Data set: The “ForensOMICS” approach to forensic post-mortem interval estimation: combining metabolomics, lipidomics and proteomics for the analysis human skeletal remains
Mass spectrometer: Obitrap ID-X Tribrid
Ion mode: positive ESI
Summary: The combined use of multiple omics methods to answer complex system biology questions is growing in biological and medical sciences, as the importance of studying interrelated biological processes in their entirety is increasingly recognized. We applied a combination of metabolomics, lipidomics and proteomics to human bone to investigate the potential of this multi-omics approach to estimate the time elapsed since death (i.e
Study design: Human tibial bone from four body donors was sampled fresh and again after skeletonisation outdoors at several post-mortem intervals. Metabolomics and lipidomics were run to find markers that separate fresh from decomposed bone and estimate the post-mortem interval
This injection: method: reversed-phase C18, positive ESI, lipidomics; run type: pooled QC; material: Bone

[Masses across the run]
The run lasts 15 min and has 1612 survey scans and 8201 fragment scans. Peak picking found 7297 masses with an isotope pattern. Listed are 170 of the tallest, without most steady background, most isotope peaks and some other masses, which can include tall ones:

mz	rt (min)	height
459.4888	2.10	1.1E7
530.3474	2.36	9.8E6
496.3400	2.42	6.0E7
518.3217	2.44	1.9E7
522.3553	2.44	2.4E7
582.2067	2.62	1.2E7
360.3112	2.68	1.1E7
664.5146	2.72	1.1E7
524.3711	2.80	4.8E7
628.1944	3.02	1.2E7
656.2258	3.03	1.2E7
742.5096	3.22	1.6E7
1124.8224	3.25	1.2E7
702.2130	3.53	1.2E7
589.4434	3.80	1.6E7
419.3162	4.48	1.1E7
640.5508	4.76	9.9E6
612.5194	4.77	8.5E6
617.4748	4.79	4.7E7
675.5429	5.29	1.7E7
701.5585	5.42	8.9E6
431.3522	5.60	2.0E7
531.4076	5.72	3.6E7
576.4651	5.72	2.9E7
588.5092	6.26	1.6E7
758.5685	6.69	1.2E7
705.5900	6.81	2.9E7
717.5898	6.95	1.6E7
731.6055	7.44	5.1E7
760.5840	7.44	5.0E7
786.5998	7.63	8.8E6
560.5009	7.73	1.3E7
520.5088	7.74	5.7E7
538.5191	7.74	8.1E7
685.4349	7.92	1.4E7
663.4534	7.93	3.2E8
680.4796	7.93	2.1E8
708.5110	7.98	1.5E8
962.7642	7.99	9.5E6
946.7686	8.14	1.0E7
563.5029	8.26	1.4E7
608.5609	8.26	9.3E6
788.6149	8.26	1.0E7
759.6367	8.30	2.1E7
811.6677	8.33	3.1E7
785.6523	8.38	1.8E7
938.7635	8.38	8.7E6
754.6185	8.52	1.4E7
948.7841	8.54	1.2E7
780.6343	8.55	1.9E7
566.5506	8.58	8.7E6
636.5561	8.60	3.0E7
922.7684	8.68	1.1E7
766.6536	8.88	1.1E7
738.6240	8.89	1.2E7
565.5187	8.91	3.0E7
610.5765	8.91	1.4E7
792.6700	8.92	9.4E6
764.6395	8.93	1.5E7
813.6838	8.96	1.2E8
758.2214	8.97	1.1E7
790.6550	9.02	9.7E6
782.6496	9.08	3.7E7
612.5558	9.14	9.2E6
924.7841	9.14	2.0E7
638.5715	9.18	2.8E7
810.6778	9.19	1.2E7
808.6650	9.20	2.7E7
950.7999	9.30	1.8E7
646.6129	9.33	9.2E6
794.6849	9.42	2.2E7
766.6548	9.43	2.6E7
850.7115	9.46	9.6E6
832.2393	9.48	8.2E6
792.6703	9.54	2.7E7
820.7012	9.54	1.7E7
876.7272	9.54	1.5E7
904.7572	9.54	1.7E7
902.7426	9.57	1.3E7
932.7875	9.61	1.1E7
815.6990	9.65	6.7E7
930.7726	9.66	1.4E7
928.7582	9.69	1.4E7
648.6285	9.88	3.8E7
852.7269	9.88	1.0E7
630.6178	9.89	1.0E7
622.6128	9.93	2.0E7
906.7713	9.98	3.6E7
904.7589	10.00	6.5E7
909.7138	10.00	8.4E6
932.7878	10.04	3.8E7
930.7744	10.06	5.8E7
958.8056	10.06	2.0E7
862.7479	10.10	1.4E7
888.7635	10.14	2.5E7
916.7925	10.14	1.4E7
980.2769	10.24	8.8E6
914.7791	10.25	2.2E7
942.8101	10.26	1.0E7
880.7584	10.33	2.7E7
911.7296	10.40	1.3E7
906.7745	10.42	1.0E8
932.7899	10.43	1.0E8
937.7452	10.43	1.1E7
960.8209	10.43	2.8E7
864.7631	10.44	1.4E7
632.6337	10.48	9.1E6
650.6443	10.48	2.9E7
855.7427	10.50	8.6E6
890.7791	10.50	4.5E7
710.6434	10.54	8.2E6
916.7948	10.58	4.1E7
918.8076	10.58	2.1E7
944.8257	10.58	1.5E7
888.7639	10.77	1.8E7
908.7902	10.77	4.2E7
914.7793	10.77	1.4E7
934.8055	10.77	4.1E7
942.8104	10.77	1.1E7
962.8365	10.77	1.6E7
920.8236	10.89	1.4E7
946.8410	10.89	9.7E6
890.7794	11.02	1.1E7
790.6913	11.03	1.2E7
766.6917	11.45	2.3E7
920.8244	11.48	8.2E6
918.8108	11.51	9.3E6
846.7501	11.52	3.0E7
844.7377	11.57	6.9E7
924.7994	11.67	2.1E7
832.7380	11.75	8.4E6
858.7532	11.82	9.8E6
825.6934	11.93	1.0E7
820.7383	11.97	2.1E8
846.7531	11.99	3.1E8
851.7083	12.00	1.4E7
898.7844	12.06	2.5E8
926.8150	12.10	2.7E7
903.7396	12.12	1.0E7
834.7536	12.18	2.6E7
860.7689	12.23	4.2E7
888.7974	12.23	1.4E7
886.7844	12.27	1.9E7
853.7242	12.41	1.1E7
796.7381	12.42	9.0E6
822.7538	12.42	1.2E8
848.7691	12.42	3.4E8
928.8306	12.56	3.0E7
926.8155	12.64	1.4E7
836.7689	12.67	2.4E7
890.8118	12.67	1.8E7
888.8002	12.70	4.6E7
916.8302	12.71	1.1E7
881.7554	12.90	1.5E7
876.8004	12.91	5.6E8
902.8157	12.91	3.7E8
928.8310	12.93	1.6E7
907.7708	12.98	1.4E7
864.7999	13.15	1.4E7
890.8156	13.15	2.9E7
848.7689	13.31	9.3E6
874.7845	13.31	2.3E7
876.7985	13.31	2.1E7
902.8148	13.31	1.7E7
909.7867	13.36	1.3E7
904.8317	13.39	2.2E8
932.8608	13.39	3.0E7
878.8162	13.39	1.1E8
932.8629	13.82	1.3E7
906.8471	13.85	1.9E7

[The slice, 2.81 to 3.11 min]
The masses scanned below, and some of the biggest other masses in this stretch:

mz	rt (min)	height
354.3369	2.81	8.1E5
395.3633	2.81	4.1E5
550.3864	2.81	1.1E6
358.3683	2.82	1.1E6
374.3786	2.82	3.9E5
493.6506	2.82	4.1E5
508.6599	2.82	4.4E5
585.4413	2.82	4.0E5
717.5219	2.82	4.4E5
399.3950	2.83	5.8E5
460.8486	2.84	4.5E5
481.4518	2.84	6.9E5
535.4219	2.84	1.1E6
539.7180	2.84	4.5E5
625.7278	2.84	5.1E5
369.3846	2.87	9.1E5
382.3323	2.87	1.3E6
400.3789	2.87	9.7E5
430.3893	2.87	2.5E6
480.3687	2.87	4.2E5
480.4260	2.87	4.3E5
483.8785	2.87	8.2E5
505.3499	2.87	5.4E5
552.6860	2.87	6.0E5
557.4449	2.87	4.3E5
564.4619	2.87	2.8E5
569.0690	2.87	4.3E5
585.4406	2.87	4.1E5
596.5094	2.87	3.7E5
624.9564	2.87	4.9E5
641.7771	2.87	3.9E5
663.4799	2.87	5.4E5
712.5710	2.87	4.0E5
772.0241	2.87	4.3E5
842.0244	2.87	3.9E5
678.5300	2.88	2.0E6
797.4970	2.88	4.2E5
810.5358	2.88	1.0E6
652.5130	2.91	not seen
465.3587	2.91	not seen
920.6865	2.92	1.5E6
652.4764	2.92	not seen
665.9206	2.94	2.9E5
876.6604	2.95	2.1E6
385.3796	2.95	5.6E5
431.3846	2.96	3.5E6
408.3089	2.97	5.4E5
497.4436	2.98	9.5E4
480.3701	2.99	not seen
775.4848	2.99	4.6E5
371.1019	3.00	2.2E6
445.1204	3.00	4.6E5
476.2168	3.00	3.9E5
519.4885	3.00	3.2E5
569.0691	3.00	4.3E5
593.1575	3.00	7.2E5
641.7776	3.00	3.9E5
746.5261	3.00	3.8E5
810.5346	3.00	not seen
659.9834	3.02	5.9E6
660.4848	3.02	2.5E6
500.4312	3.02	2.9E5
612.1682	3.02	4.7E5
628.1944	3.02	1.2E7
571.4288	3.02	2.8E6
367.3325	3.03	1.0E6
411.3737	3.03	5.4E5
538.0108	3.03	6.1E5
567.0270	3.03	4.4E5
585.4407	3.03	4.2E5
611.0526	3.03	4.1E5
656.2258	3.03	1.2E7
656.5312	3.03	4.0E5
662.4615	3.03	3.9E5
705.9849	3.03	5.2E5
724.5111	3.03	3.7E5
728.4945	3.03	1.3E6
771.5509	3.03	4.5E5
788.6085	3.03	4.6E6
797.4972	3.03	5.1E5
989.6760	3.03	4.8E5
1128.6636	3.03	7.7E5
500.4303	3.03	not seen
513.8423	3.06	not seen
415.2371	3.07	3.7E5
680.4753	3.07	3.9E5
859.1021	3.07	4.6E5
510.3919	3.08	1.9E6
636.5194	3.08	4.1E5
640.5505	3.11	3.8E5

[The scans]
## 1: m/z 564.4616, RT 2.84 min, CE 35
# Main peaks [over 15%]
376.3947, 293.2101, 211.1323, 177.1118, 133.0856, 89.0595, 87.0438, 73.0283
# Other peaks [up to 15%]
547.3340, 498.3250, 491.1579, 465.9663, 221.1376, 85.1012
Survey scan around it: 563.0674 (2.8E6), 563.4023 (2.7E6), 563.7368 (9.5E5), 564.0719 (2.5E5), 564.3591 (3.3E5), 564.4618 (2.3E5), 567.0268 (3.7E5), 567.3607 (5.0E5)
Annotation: Fragments with one fitting formula: 89.0595 C4H9O2+, 87.0438 C4H7O2+, 85.1012 C6H13+, 73.0283 C3H5O2+. Possible markers: 89.0595 (polyethylene glycol unit). No formula scored well. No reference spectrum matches. The spectrum may be mixed.

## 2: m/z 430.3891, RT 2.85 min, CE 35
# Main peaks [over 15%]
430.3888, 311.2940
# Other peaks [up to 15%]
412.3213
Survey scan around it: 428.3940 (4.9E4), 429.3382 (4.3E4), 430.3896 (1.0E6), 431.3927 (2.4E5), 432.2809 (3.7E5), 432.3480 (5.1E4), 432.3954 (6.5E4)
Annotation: Ion formula C25H52NO4+; adduct and structure open.
Peak formulas, by exact mass: 430.3888 C25H52NO4+ precursor; 311.2940 C20H39O2+ (loss of C5H13NO2)

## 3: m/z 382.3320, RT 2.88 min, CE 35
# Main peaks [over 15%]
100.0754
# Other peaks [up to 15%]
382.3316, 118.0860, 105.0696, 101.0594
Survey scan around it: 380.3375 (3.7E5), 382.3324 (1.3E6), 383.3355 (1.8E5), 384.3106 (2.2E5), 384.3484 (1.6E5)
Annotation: Lipid FA 18:1 amide of valine (C23H43NO3, [M+H]+); chains and positions are not fixed.
Peak formulas, by exact mass: 382.3316 C23H44NO3+ precursor; 118.0860 C5H12NO2+; 101.0594 C5H9O2+; 100.0754 C5H10NO+

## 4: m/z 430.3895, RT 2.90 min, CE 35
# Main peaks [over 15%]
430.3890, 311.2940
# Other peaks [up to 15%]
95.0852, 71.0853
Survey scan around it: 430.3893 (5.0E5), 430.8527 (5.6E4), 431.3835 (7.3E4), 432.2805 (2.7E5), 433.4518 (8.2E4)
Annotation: Ion formula C25H52NO4+; adduct and structure open.
Peak formulas, by exact mass: 430.3890 C25H52NO4+ precursor; 311.2940 C20H39O2+ (loss of C5H13NO2)
Possible structures for C25H52NO4 [M]+ (probability): bis(2-hydroxyethyl)-methyl-(2-octadecanoyloxyethyl)azanium, CCCCCCCCCCCCCCCCCC(=O)OCC[N+](C)(CCO)CCO: 0.36; not listed: 0.64

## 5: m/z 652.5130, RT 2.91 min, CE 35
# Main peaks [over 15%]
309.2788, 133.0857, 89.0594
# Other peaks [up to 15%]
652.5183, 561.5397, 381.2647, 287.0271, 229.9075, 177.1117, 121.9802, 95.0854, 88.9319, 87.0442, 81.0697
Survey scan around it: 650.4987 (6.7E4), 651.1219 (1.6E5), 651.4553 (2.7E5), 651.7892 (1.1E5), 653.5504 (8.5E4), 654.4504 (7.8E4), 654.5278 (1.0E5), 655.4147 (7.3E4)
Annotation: Fragments with one fitting formula: 95.0854 C7H11+, 89.0594 C4H9O2+, 87.0442 C4H7O2+, 81.0697 C6H9+. Possible markers: 89.0594 (polyethylene glycol unit). No formula scored well. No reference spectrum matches.

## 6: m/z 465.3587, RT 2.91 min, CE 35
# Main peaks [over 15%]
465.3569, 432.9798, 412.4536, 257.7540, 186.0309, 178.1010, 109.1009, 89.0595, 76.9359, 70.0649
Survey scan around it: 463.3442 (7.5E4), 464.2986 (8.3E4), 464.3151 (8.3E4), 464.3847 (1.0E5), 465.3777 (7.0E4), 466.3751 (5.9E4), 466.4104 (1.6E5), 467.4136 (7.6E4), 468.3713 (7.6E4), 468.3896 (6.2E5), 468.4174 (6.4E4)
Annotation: Fragments with one fitting formula: 109.1009 C8H13+, 89.0595 C4H9O2+, 70.0649 C4H8N+. Possible markers: 89.0595 (polyethylene glycol unit), 70.0649 (proline immonium). No formula scored well. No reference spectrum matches.

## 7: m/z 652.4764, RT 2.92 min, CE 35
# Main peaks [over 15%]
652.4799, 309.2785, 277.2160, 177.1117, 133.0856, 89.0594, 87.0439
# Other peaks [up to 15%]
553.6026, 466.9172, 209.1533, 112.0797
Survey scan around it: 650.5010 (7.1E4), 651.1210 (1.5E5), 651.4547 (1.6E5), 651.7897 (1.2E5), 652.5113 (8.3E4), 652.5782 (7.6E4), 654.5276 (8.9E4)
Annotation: Formula candidates: C37H66NO8+, score 0.57. The first would be C37H65NO8 as [M+H]+. Assuming C37H66NO8+: fragments: 309.2785 C20H37O2+, 277.2160 C18H29O2+, 209.1533 C13H21O2+, 87.0439 C4H7O2+. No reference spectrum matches.

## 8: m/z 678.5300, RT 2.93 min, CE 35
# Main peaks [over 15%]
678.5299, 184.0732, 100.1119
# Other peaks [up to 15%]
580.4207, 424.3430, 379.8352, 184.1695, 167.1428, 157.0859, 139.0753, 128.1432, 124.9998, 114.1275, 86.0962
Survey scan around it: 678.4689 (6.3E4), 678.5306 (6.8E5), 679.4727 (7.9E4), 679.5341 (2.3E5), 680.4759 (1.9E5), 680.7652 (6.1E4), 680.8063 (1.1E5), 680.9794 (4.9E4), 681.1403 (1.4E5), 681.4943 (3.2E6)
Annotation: Fragments with one fitting formula: 128.1432 C8H18N+, 114.1275 C7H16N+, 100.1119 C6H14N+, 86.0962 C5H12N+. No formula scored well. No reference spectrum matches.

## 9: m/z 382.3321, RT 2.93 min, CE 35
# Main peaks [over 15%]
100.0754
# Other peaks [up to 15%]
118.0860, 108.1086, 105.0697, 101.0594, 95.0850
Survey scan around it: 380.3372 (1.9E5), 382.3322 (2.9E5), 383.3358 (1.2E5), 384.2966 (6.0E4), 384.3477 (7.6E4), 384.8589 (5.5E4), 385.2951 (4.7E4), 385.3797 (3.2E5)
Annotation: Lipid FA 18:1 amide of valine (C23H43NO3, [M+H]+); chains and positions are not fixed.
Peak formulas, by exact mass: 118.0860 C5H12NO2+; 100.0754 C5H10NO+

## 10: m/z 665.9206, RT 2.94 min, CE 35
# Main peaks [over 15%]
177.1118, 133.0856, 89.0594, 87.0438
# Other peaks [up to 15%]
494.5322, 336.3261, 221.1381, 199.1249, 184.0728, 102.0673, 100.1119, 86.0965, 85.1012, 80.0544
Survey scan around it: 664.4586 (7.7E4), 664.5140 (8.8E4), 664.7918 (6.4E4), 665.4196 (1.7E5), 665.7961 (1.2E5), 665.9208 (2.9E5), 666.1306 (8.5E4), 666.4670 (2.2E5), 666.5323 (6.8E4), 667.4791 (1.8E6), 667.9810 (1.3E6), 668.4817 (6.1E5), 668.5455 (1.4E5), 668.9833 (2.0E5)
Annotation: Fragments with one fitting formula: 100.1119 C6H14N+, 89.0594 C4H9O2+, 87.0438 C4H7O2+, 86.0965 C5H12N+, 85.1012 C6H13+. Possible markers: 89.0594 (polyethylene glycol unit). No formula scored well. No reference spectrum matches. The spectrum may be mixed.

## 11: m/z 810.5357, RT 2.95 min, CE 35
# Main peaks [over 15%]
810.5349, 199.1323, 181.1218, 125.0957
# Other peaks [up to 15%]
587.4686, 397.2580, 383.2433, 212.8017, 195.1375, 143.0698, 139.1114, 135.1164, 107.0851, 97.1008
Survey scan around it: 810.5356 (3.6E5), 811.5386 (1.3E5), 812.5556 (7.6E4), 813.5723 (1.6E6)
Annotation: [M+NH4]+ of C44H72O12; a weak lead is CCC1CC2CCC(O2)C(C)C(=O)OC(C(C)C)CC2CCC(O2)C(C)C(=O)OC(CC)CC2CCC(O2)C(C)C(=O)OC(C)CC2CCC(O2)C(C)C(=O)O1 or something close to it.
Peak formulas, by exact mass: 810.5349 C44H76NO12+ precursor; 397.2580 C22H37O6+; 383.2433 C21H35O6+; 199.1323 C11H19O3+; 195.1375 C12H19O2+; 181.1218 C11H17O2+; 143.0698 C7H11O3+; 139.1114 C9H15O+; 135.1164 C10H15+; 125.0957 C8H13O+; 107.0851 C8H11+; 97.1008 C7H13+

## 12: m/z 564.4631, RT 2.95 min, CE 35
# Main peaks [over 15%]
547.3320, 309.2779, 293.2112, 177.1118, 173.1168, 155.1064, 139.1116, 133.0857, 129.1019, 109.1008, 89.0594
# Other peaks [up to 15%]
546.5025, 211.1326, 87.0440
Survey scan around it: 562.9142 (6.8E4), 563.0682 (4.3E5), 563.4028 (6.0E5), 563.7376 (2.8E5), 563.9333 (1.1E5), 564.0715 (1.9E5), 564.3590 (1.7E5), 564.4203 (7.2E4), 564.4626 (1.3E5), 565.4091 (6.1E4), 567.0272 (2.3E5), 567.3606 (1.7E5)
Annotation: Fragments with one fitting formula: 173.1168 C9H17O3+, 155.1064 C9H15O2+, 139.1116 C9H15O+, 129.1019 C6H13N2O+, 109.1008 C8H13+, 89.0594 C4H9O2+, 87.0440 C4H7O2+. Possible markers: 89.0594 (polyethylene glycol unit). No formula scored well. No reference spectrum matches. The spectrum may be mixed.

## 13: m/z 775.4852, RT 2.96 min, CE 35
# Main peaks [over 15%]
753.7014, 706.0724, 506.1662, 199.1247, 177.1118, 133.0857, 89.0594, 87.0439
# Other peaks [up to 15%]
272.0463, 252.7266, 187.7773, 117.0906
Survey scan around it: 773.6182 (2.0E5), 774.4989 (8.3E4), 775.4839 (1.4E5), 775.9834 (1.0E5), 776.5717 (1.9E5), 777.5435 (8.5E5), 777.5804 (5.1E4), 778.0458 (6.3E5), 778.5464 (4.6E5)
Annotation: Fragments with one fitting formula: 117.0906 C6H13O2+, 89.0594 C4H9O2+, 87.0439 C4H7O2+. Possible markers: 89.0594 (polyethylene glycol unit). No formula scored well. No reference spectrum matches.

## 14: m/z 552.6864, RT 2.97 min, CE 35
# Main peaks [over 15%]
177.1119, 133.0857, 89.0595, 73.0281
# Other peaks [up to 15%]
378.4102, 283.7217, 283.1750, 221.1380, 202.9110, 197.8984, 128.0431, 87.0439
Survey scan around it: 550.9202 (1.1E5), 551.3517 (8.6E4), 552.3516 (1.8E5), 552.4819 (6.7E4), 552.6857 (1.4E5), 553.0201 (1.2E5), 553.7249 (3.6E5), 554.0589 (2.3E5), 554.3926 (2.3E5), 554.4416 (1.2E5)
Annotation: Fragments with one fitting formula: 89.0595 C4H9O2+, 87.0439 C4H7O2+, 73.0281 C3H5O2+. Possible markers: 89.0595 (polyethylene glycol unit). No formula scored well. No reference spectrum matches. The spectrum may be mixed.

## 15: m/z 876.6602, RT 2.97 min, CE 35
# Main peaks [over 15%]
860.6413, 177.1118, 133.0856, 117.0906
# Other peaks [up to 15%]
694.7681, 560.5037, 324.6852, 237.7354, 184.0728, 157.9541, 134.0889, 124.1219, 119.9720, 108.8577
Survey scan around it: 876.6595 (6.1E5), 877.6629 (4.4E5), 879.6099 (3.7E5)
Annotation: [M+NH4]+ of C44H90O15; a weak lead is CCCCCCCCCCCCCCCCOCCOCCOCCOCCOCCOCCOCCOCCOCCOCCOCCOCCOCCOCCO or something close to it. A better scan would help confirm this.
Peak formulas, by exact mass: 117.0906 C6H13O2+
Possible structures for C44H90O15 [M+NH4]+ (probability): CCCCCCCCCCCCCCCCOCCOCCOCCOCCOCCOCCOCCOCCOCCOCCOCCOCCOCCOCCO: 0.27; not listed: 0.73

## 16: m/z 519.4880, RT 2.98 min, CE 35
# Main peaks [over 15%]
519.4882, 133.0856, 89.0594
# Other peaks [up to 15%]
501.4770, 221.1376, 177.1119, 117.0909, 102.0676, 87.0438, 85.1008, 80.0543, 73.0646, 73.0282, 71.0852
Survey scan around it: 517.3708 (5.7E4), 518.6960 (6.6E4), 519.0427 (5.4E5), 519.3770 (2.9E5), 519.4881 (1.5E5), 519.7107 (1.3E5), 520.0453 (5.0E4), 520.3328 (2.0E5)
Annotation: Neutral losses: H2O to 501.4770. Fragments with one fitting formula: 117.0909 C6H13O2+, 89.0594 C4H9O2+, 87.0438 C4H7O2+, 85.1008 C6H13+, 73.0646 C4H9O+, 73.0282 C3H5O2+, 71.0852 C5H11+. Possible markers: 89.0594 (polyethylene glycol unit). No formula scored well. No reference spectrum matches. The spectrum may be mixed.

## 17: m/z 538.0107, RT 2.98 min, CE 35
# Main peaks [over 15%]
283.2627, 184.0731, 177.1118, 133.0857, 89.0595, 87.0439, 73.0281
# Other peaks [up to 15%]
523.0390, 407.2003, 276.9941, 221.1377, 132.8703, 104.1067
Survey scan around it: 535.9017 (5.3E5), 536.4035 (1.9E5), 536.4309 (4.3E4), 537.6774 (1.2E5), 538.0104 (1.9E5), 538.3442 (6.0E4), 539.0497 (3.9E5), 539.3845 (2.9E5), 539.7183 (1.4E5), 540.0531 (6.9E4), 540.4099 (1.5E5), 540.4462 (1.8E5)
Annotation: Fragments with one fitting formula: 104.1067 C5H14NO+, 89.0595 C4H9O2+, 87.0439 C4H7O2+, 73.0281 C3H5O2+. Possible markers: 89.0595 (polyethylene glycol unit). No formula scored well. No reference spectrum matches.

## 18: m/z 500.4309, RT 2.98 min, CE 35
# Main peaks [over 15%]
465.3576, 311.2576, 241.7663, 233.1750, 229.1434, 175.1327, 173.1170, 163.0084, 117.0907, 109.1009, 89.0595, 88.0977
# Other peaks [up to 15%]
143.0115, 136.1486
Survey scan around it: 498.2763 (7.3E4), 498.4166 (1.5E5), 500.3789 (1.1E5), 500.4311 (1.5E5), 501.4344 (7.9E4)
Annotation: Best ion formula, uncertain: C29H58NO5+. A better scan would help confirm this.
Peak formulas, by exact mass: 311.2576 C19H35O3+ (loss of C10H23NO2); 233.1750 C12H25O4+; 229.1434 C12H21O4+; 175.1327 C9H19O3+; 173.1170 C9H17O3+; 117.0907 C6H13O2+; 109.1009 C8H13+

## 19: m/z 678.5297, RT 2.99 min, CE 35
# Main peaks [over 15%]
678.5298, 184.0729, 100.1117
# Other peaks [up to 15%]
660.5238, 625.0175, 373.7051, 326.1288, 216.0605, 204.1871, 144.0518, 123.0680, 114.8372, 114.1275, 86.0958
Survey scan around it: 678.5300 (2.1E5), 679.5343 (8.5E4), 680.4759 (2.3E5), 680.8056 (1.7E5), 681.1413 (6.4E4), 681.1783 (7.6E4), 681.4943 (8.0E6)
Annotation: Fragments with one fitting formula: 114.1275 C7H16N+, 100.1117 C6H14N+, 86.0958 C5H12N+. No formula scored well. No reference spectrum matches.

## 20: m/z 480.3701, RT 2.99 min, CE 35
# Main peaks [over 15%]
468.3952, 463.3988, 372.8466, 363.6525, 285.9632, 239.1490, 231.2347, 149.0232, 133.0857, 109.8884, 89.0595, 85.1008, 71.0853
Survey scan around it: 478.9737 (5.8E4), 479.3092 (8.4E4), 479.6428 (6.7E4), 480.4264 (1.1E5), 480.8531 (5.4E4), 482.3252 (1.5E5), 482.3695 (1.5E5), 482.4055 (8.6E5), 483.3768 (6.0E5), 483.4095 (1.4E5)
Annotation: Best ion formula, uncertain: C28H50NO5+. A better scan would help confirm this.
Peak formulas, by exact mass: 149.0232 C8H5O3+; 85.1008 C6H13+; 71.0853 C5H11+

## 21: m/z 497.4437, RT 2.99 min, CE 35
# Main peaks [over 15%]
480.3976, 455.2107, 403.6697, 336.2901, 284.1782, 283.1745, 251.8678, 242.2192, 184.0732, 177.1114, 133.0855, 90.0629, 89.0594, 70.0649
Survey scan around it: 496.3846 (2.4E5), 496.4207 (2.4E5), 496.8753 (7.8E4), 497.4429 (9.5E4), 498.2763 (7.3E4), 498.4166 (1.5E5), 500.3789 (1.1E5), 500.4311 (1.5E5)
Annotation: Fragments with one fitting formula: 89.0594 C4H9O2+, 70.0649 C4H8N+. Possible markers: 89.0594 (polyethylene glycol unit), 70.0649 (proline immonium). No formula scored well. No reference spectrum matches.

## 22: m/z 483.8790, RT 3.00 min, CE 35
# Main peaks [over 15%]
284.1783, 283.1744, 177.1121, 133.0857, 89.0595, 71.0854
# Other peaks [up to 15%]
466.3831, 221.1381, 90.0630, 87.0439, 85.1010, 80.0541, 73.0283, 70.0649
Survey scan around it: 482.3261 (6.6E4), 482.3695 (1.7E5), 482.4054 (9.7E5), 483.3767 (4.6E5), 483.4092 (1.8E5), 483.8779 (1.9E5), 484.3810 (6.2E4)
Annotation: Fragments with one fitting formula: 89.0595 C4H9O2+, 87.0439 C4H7O2+, 85.1010 C6H13+, 73.0283 C3H5O2+, 71.0854 C5H11+, 70.0649 C4H8N+. Possible markers: 89.0595 (polyethylene glycol unit). No formula scored well. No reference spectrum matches. The spectrum may be mixed.

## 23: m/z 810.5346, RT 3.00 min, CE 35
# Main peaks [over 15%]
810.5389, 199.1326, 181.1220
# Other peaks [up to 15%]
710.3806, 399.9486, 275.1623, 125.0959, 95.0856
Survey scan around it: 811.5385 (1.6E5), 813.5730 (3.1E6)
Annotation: [M+NH4]+ of C44H72O12; a weak lead is CCC1CC2CCC(O2)C(C)C(=O)OC(C(C)C)CC2CCC(O2)C(C)C(=O)OC(CC)CC2CCC(O2)C(C)C(=O)OC(C)CC2CCC(O2)C(C)C(=O)O1 or something close to it.
Peak formulas, by exact mass: 810.5389 C44H76NO12+ precursor; 199.1326 C11H19O3+; 181.1220 C11H17O2+; 125.0959 C8H13O+; 95.0856 C7H11+

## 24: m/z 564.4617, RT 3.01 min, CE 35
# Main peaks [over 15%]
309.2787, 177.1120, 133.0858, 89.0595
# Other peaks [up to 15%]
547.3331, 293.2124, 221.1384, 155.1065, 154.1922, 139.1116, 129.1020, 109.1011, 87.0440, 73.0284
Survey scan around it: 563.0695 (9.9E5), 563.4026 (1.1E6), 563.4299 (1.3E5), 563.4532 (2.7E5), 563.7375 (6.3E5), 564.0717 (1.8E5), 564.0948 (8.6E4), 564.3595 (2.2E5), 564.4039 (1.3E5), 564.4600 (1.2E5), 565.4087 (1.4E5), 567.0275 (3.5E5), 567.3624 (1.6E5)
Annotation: Fragments with one fitting formula: 155.1065 C9H15O2+, 139.1116 C9H15O+, 129.1020 C6H13N2O+, 109.1011 C8H13+, 89.0595 C4H9O2+, 87.0440 C4H7O2+, 73.0284 C3H5O2+. Possible markers: 89.0595 (polyethylene glycol unit). No formula scored well. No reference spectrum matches. The spectrum may be mixed.

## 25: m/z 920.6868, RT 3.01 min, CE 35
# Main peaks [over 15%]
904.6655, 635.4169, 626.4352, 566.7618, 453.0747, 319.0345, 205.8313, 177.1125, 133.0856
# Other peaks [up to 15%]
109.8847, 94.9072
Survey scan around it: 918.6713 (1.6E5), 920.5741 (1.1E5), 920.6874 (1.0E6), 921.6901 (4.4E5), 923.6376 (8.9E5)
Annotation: Best ion formula, uncertain: C46H98NO16+. A better scan would help confirm this.

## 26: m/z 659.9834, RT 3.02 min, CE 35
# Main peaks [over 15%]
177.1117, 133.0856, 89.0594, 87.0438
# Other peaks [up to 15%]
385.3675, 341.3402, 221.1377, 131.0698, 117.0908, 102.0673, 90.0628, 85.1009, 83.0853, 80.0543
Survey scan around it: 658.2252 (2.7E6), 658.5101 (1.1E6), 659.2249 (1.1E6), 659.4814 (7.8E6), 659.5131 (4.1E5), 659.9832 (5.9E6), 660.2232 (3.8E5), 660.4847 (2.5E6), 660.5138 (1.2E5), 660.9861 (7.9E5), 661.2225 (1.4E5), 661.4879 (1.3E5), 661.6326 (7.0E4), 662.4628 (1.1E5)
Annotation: Fragments with one fitting formula: 117.0908 C6H13O2+, 89.0594 C4H9O2+, 87.0438 C4H7O2+, 85.1009 C6H13+, 83.0853 C6H11+. Possible markers: 89.0594 (polyethylene glycol unit). No formula scored well. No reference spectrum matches. The spectrum may be mixed.

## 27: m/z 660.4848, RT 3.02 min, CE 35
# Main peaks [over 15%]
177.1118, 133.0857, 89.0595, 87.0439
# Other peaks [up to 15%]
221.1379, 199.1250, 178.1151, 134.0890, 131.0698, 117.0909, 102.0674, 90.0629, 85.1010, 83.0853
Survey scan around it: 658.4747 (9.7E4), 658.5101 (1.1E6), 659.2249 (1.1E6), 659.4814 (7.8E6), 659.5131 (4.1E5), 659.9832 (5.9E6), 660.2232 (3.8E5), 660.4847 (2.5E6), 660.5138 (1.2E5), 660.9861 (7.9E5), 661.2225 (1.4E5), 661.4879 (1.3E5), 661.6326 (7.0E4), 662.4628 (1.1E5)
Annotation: C32H70NO12+; most likely C32H66O12 as [M+NH4]+. No structure assigned.
Peak formulas, by exact mass: 221.1379 C10H21O5+; 131.0698 C6H11O3+; 117.0909 C6H13O2+; 89.0595 C4H9O2+; 87.0439 C4H7O2+; 85.1010 C6H13+; 83.0853 C6H11+
Possible structures for C32H66O12 [M+NH4]+ (probability): CCCCCCCCCCOCCOCCOCCOCCOCCOCCOCCOCCOCCOCCOCCO: 0.47; not listed: 0.53

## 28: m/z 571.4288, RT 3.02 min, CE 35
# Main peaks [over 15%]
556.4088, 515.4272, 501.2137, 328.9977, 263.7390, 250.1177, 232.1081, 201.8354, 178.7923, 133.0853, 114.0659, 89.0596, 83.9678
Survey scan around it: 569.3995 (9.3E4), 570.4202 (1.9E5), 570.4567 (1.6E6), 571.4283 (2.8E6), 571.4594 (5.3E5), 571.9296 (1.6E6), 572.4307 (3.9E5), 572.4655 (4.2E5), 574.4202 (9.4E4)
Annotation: Fragments with one fitting formula: 114.0659 C4H8N3O+, 89.0596 C4H9O2+. Possible markers: 89.0596 (polyethylene glycol unit). No formula scored well. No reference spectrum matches.

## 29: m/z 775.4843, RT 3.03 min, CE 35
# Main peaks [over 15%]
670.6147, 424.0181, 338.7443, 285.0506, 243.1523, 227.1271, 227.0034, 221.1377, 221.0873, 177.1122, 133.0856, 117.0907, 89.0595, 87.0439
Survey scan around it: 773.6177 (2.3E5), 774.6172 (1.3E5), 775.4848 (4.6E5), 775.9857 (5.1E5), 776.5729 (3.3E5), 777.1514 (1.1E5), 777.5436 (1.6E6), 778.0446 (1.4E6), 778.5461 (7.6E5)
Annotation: Fragments with one fitting formula: 117.0907 C6H13O2+, 89.0595 C4H9O2+, 87.0439 C4H7O2+. Possible markers: 89.0595 (polyethylene glycol unit). No formula scored well. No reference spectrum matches. The spectrum may be mixed.

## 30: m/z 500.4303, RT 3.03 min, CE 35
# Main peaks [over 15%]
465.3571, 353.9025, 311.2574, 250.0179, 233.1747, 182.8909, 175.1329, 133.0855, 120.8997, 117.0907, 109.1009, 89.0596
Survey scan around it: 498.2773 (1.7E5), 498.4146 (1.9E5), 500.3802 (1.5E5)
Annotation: Best ion formula, uncertain: C29H58NO5+. A better scan would help confirm this.
Peak formulas, by exact mass: 311.2574 C19H35O3+ (loss of C10H23NO2); 233.1747 C12H25O4+; 175.1329 C9H19O3+; 117.0907 C6H13O2+; 109.1009 C8H13+

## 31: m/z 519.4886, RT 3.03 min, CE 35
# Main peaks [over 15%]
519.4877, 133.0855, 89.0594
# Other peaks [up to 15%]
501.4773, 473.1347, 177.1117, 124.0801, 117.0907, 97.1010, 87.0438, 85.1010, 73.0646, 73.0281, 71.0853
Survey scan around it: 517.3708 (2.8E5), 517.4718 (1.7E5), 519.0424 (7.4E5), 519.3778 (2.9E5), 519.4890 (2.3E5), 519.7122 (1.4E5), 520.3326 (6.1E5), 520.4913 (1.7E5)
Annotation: Fragments with one fitting formula: 117.0907 C6H13O2+, 97.1010 C7H13+, 89.0594 C4H9O2+, 87.0438 C4H7O2+, 85.1010 C6H13+, 73.0646 C4H9O+, 73.0281 C3H5O2+, 71.0853 C5H11+. Possible markers: 89.0594 (polyethylene glycol unit). No formula scored well. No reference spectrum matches. The spectrum may be mixed.

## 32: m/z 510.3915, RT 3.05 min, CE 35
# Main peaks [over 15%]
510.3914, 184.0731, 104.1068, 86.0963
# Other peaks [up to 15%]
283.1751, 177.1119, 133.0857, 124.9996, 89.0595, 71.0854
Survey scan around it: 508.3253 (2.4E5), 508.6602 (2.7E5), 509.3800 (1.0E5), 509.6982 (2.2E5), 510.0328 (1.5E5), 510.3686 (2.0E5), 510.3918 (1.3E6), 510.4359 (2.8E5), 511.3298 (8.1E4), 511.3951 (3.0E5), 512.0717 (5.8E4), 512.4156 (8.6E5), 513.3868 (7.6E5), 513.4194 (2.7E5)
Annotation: Likely the lipid LPC O-18:0 (C26H56NO6P, [M+H]+).
Peak formulas, by exact mass: 510.3914 C26H57NO6P+ precursor; 184.0731 C5H15NO4P+; 124.9996 C2H6O4P+; 104.1068 C5H14NO+; 86.0963 C5H12N+

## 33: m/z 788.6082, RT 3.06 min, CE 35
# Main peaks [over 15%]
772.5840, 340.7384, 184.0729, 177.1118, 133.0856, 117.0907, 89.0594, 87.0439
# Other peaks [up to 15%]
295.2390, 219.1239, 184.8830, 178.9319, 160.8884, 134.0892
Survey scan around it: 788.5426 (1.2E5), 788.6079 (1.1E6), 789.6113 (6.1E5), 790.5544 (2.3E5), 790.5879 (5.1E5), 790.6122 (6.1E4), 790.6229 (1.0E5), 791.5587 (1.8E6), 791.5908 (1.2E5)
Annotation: Fragments with one fitting formula: 117.0907 C6H13O2+, 89.0594 C4H9O2+, 87.0439 C4H7O2+. Possible markers: 89.0594 (polyethylene glycol unit). No formula scored well. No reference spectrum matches.

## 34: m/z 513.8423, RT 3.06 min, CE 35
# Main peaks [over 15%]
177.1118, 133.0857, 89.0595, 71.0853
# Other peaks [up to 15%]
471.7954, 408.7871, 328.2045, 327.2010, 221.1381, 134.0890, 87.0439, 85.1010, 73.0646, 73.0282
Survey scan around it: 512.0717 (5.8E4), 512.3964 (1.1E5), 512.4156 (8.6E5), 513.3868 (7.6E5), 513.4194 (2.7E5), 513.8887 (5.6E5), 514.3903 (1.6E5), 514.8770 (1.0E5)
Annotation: Likely inorganic or metal-containing ion. A better scan would help confirm this.

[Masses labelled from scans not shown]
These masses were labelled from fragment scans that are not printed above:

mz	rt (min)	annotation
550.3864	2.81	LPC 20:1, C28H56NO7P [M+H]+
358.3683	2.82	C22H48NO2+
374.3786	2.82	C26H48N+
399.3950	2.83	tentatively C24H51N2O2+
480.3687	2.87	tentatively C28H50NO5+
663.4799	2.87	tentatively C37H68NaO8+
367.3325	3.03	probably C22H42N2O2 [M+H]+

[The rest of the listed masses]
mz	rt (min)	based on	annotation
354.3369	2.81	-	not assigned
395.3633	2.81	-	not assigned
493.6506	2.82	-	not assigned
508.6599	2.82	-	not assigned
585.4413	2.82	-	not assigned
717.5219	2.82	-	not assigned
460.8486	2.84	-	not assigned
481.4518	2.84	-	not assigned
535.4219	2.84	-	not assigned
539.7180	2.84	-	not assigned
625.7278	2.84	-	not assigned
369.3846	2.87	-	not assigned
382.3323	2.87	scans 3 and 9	FA 18:1 amide of valine, C23H43NO3 [M+H]+
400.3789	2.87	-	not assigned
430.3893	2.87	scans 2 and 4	C25H52NO4+
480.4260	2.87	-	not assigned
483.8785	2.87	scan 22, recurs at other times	not assigned (perhaps background, or a peak's tail)
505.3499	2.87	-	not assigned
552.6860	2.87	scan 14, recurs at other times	not assigned (perhaps background, or a peak's tail)
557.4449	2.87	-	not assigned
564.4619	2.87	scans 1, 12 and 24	not assigned
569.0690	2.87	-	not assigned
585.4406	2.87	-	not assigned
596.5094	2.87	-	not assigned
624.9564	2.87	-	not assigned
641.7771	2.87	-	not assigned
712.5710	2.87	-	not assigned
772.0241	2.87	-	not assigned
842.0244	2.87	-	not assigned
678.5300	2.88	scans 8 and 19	not assigned
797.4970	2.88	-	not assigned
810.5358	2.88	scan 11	tentatively CCC1CC2CCC(O2)C(C)C(=O)OC(C(C)C)CC2CCC(O2)C(C)C(=O)OC(CC)CC2CCC(O2)C(C)C(=O)OC(C)CC2CCC(O2)C(C)C(=O)O1 or an isomer, C44H72O12 [M+NH4]+
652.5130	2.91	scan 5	not assigned
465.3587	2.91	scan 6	not assigned
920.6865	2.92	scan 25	tentatively C46H98NO16+
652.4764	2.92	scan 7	not assigned
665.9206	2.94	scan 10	not assigned
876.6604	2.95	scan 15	tentatively CCCCCCCCCCCCCCCCOCCOCCOCCOCCOCCOCCOCCOCCOCCOCCOCCOCCOCCOCCO or an isomer, C44H90O15 [M+NH4]+, usually a lab contaminant
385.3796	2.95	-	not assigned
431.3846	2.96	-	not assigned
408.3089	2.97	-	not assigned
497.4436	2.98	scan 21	not assigned
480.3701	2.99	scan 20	tentatively C28H50NO5+ (not in the survey scan, so doubtful)
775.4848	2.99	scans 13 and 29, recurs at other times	not assigned (perhaps background, or a peak's tail)
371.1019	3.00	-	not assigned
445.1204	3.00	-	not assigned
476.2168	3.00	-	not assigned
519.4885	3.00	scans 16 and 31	not assigned
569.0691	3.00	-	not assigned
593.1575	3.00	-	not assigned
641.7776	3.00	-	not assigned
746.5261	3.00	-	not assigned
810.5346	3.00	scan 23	tentatively CCC1CC2CCC(O2)C(C)C(=O)OC(C(C)C)CC2CCC(O2)C(C)C(=O)OC(CC)CC2CCC(O2)C(C)C(=O)OC(C)CC2CCC(O2)C(C)C(=O)O1 or an isomer, C44H72O12 [M+NH4]+ (not in the survey scan, so doubtful)
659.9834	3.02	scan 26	not assigned
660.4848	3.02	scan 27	probably C32H66O12 [M+NH4]+
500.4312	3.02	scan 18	tentatively C29H58NO5+
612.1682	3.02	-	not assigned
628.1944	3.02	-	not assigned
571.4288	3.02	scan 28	not assigned
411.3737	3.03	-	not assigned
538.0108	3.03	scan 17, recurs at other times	not assigned (perhaps background, or a peak's tail)
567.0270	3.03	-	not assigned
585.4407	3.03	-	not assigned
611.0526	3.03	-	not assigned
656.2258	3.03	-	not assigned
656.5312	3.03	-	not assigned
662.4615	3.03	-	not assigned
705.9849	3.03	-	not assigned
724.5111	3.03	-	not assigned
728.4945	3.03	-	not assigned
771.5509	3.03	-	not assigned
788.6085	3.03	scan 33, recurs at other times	not assigned (perhaps background, or a peak's tail)
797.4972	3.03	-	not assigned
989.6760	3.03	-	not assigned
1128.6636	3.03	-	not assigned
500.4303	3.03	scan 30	tentatively C29H58NO5+ (not in the survey scan, so doubtful)
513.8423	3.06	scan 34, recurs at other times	probably an inorganic or metal-containing ion (not in the survey scan, so doubtful) (perhaps background, or a peak's tail)
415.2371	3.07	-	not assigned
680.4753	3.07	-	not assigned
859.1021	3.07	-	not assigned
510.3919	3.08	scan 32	likely LPC O-18:0, C26H56NO6P [M+H]+
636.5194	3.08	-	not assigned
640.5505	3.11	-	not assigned